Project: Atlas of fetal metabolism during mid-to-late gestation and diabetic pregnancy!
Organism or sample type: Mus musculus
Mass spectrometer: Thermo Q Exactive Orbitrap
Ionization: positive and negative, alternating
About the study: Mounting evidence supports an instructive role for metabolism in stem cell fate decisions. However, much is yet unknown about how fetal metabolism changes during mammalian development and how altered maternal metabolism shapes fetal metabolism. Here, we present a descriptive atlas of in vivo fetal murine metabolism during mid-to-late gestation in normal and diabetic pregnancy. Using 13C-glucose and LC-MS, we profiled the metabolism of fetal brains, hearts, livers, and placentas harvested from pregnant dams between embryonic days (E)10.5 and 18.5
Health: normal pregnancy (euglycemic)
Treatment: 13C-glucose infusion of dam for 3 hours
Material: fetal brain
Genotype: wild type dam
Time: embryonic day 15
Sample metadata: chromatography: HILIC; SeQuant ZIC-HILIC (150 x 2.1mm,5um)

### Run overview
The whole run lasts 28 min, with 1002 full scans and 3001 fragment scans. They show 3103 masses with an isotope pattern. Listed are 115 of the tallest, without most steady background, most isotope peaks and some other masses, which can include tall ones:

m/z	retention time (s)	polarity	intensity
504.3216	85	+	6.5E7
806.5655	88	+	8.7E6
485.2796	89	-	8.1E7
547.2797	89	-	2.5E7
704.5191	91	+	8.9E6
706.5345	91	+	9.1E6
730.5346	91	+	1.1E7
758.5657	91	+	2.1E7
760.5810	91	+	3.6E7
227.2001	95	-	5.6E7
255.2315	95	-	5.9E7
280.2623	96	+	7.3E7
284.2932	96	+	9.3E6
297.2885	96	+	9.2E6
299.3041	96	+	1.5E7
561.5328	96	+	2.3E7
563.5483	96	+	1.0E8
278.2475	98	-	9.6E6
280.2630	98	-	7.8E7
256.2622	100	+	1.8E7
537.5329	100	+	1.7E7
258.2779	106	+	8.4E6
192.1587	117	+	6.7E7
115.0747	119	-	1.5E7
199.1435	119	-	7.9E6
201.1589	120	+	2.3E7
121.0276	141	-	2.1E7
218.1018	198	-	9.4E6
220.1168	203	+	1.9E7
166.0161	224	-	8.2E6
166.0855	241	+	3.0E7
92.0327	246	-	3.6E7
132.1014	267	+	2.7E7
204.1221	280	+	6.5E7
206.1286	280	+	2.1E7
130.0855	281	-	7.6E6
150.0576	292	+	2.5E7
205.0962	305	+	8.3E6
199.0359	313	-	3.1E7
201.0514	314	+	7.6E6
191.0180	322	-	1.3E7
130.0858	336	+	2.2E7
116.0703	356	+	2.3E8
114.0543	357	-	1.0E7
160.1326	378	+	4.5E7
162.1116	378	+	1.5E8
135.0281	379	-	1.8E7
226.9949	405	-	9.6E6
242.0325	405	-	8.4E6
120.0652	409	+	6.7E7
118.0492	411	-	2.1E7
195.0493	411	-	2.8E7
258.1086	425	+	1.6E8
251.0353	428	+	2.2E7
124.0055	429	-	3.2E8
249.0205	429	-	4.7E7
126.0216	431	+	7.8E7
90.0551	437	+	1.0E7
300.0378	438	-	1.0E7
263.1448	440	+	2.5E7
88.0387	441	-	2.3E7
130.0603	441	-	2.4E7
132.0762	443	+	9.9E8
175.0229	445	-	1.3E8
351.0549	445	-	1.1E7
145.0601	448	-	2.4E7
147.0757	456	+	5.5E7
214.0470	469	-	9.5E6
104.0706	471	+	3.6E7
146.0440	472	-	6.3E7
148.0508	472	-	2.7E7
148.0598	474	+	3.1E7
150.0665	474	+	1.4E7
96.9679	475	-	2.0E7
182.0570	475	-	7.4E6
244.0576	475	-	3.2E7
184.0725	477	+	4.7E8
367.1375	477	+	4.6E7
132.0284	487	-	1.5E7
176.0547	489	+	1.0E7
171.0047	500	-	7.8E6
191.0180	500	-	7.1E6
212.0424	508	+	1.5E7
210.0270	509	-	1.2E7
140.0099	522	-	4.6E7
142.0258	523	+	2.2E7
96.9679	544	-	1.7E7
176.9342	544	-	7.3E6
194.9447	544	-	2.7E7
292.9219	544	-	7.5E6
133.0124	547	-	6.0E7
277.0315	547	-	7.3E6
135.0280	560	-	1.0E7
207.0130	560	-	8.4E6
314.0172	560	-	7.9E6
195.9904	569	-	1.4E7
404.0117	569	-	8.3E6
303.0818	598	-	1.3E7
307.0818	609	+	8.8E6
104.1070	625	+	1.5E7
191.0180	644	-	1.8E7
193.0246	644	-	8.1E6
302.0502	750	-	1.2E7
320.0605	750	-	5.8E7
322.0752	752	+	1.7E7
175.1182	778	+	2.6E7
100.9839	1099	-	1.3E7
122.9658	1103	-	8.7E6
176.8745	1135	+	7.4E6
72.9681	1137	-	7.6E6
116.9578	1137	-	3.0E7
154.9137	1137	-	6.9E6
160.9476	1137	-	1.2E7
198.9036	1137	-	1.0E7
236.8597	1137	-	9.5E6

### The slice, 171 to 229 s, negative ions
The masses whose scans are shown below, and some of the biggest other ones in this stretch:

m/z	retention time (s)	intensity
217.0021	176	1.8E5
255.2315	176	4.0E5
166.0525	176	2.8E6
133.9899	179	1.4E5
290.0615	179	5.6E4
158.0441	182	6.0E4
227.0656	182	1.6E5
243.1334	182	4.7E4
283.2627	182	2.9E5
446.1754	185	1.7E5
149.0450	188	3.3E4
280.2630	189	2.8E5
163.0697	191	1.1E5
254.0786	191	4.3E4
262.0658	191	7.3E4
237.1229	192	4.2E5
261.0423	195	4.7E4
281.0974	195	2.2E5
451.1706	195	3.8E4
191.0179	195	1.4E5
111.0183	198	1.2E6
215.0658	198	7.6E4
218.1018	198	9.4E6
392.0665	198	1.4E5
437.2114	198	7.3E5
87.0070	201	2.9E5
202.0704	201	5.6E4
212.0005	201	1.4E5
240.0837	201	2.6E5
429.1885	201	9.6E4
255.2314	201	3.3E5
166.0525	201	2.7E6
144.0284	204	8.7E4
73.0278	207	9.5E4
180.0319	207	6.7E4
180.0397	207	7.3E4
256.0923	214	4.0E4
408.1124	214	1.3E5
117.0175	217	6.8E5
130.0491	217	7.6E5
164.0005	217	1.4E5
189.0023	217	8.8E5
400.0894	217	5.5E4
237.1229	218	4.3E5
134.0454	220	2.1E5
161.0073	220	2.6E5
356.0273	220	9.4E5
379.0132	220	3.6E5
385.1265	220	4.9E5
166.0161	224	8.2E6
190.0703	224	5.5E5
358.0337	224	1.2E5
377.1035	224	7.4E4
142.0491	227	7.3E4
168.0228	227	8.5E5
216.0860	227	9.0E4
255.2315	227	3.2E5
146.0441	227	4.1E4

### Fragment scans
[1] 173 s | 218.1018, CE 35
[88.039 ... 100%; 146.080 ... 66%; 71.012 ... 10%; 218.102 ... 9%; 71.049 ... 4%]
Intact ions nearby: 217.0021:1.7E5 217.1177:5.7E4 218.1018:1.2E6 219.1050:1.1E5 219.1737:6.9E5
C9H17NO5, seen as [M-H]-; assigned to pantothenic acid, CC(C)(CO)C(O)C(=O)NCCC(=O)O.

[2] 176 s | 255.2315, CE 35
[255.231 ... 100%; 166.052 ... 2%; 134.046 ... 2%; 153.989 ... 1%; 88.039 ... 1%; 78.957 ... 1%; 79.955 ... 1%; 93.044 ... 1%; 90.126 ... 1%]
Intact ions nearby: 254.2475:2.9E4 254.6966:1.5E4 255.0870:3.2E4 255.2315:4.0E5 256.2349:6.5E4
Composition C16H31O2-; not identified further.

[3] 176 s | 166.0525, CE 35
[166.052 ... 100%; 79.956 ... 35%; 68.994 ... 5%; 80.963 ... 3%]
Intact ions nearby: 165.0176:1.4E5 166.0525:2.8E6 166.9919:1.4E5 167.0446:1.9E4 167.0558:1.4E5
Likely inorganic or metal-containing ion. A better scan would help confirm this. Confidence 0.78.

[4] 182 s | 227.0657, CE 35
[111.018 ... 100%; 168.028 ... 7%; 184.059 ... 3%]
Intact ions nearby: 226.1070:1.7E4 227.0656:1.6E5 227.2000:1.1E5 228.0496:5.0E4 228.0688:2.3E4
Likely deoxyuridine, O=c1ccn(C2CC(O)C(CO)O2)c(=O)[nH]1 (C9H12N2O5, [M-H]-).

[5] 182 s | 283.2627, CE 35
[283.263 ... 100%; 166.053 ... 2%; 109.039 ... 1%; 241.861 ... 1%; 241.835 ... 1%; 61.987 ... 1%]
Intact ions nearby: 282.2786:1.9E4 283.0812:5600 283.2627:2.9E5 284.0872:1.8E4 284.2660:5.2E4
Composition C18H35O2-; not identified further.

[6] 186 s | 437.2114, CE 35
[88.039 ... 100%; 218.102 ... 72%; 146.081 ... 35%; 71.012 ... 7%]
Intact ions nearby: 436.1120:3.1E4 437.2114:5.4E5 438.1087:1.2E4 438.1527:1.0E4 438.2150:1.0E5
This mass peaks at the same time as that of scan 1, and the two masses fit one molecule, C9H17NO5, as [M-H]- there and [2M-H]- here. The ion is then C18H33N2O10-.

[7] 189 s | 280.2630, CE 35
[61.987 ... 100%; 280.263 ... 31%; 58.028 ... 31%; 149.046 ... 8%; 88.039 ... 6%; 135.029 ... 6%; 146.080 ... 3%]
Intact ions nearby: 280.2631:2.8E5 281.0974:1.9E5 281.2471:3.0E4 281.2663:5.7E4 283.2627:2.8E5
Composition C18H34NO-; not identified further. A better scan would help confirm this. Some main peaks are unassigned, so the spectrum may be mixed.

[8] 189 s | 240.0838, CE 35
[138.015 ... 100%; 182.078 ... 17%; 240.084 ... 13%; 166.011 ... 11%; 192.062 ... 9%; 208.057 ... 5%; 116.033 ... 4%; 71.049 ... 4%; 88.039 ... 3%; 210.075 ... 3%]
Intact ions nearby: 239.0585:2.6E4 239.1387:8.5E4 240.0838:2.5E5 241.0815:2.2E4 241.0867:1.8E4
This mass peaks at the same time as that of scan 1, and together they fit one molecule, C9H17NO5, as [M-H]- there and [M+Na-2H]- here. The ion is then C9H15NNaO5-.

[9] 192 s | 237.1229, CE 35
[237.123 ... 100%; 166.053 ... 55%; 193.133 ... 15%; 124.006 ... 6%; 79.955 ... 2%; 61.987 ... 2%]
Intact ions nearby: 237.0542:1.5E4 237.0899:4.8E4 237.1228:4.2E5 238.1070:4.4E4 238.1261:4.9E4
Best ion formula, uncertain: C12H17N2O3-. A better scan would help confirm this.

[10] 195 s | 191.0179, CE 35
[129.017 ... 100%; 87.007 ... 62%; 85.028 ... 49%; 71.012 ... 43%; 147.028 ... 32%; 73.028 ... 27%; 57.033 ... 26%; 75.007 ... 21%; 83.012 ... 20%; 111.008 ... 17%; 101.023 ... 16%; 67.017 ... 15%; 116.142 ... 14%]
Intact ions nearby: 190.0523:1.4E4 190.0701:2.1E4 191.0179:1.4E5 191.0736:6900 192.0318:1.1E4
Precursor loses CO2 to 147.028. Composition C6H7O7-; not identified further.

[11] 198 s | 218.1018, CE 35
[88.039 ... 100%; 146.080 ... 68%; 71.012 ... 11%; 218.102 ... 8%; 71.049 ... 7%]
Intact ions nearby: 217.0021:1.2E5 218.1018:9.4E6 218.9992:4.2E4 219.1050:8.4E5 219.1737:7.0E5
C9H17NO5, seen as [M-H]-; assigned to pantothenic acid, CC(C)(CO)C(O)C(=O)NCCC(=O)O.

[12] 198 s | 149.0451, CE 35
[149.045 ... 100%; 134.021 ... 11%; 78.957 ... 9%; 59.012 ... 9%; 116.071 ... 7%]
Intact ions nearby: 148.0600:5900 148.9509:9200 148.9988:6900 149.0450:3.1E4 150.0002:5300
Best ion formula, uncertain: C5H9O5-. A better scan would help confirm this.

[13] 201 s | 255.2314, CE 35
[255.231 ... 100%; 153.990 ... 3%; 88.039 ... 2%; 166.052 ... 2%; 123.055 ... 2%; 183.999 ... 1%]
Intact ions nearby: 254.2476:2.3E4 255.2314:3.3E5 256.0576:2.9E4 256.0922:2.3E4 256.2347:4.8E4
Composition C16H31O2-; not identified further.

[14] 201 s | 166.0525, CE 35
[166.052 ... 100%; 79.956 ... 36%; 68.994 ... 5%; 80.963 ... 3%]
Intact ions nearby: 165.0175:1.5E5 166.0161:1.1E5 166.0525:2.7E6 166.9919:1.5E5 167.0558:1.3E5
Likely inorganic or metal-containing ion. A better scan would help confirm this. Confidence 0.78.

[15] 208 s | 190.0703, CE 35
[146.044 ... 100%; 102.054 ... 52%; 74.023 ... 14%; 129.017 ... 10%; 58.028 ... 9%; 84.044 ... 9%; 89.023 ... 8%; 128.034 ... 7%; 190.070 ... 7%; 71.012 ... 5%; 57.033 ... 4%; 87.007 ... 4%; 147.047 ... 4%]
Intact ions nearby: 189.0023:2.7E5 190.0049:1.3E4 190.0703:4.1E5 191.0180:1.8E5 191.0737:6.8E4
Best ion formula, uncertain: C7H12NO5-. The call may need more than this one scan. Some main peaks are unassigned, so the spectrum may be mixed.

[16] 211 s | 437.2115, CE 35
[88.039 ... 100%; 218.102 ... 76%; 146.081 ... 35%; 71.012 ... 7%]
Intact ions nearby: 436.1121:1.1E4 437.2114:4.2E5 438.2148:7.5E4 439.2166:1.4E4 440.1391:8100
This mass peaks at the same time as that of scan 1, and together they fit one molecule, C9H17NO5, as [M-H]- there and [2M-H]- here. So this ion is probably C18H33N2O10-.

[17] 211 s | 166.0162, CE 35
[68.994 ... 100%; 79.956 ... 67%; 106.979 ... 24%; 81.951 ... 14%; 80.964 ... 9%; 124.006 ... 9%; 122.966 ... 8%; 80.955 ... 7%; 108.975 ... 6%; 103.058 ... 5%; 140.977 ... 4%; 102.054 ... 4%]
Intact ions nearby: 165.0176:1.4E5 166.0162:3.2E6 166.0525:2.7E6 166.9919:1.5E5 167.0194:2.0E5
Likely inorganic or metal-containing ion. Confidence 0.80.

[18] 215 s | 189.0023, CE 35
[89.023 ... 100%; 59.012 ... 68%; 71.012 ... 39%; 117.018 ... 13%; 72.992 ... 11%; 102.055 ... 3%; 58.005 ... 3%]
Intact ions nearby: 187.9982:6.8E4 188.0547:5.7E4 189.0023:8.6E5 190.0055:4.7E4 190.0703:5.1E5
Best ion formula, uncertain: C6H5O7-. A better scan would help confirm this. Some main peaks are unassigned, so the spectrum may be mixed.

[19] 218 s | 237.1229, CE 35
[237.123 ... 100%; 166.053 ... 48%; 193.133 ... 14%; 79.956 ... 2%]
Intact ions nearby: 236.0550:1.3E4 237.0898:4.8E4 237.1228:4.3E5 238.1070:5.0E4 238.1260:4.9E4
Precursor loses CO2 to 193.133. Best ion formula, uncertain: C12H17N2O3-. A better scan would help confirm this.

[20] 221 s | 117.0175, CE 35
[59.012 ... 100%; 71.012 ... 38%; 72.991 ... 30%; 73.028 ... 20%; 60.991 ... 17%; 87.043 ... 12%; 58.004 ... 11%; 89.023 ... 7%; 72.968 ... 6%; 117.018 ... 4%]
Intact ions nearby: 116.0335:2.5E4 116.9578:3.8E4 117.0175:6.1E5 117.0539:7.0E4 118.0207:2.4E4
Precursor loses CO2 to 73.028, CH2O2 to 71.012. Formula: undetermined. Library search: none.

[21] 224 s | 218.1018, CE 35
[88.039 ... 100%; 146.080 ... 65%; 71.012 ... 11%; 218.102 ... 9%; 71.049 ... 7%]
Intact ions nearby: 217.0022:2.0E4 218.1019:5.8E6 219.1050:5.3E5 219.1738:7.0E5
C9H17NO5, seen as [M-H]-; assigned to pantothenic acid, CC(C)(CO)C(O)C(=O)NCCC(=O)O.

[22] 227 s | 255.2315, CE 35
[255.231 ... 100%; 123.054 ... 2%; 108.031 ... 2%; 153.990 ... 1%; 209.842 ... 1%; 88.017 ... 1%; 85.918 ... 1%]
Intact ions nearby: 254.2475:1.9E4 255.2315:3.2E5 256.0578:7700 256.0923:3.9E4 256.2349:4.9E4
Ion C16H31O2-, likely [M-H]- of C16H32O2; structure open.

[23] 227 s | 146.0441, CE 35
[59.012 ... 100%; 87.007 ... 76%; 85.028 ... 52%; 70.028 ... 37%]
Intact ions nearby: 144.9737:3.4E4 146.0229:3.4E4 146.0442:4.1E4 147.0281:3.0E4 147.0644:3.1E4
Best ion formula, uncertain: C5H8NO4-. May be an in-source fragment. Some main peaks are unassigned, so the spectrum may be mixed. The spectrum may be mixed.

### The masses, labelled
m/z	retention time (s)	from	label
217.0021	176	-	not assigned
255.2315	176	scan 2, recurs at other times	probably C16H31O2- (perhaps background, or a peak's tail)
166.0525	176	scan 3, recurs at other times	probably an inorganic or metal-containing ion (perhaps background, or a peak's tail)
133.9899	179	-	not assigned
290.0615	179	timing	probably [M+NO3]- of the molecule that gives 227.0656 (likely deoxyuridine)
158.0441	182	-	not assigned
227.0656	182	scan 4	likely deoxyuridine, C9H12N2O5 [M-H]-
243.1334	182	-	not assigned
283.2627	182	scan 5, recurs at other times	probably C18H35O2- (perhaps background, or a peak's tail)
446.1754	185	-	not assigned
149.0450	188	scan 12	tentatively C5H9O5-
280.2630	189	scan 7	probably C18H34NO- (the spectrum may be mixed)
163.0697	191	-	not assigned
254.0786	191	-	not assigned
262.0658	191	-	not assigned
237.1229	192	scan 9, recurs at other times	tentatively C12H17N2O3- (perhaps background, or a peak's tail)
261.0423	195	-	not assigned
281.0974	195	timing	probably [M+NO3]- of the molecule that gives 218.1018 (likely pantothenic acid)
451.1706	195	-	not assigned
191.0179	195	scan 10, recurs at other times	probably C6H7O7- (perhaps background, or a peak's tail)
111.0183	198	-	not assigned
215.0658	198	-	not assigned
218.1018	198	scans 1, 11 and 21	likely pantothenic acid, C9H17NO5 [M-H]-
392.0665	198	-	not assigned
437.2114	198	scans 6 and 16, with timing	probably [2M-H]- of the molecule that gives 218.1018 (likely pantothenic acid)
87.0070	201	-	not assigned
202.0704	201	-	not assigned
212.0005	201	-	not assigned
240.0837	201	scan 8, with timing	probably [M+Na-2H]- of the molecule that gives 218.1018 (likely pantothenic acid)
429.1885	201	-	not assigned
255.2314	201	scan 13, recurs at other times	probably C16H31O2- (perhaps background, or a peak's tail)
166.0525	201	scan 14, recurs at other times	probably an inorganic or metal-containing ion (perhaps background, or a peak's tail)
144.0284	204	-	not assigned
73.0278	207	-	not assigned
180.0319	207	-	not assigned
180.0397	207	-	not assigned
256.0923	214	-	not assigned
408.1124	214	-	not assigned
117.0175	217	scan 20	not assigned
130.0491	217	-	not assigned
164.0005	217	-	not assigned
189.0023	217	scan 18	tentatively C6H5O7- (the spectrum may be mixed)
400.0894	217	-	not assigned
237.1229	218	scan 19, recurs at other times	tentatively C12H17N2O3- (perhaps background, or a peak's tail)
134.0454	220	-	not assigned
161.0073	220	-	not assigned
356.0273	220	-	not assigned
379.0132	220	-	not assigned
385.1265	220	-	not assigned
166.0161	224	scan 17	probably an inorganic or metal-containing ion
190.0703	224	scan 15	tentatively C7H12NO5- (the spectrum may be mixed)
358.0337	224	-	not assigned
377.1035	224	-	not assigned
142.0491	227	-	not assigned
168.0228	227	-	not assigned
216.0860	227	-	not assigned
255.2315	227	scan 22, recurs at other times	probably C16H32O2 [M-H]- (perhaps background, or a peak's tail)
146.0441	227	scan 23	tentatively C5H8NO4- (the spectrum may be mixed)

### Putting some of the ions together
- At 182 s, 2 masses probably come from one molecule, likely deoxyuridine (C9H12N2O5): 227.0656 [M-H]- and 290.0615 [M+NO3]-.
- At 198 s, 4 masses probably come from one molecule, likely pantothenic acid (C9H17NO5): 218.1018 [M-H]-, 281.0974 [M+NO3]-, 240.0837 [M+Na-2H]- and 437.2114 [2M-H]-.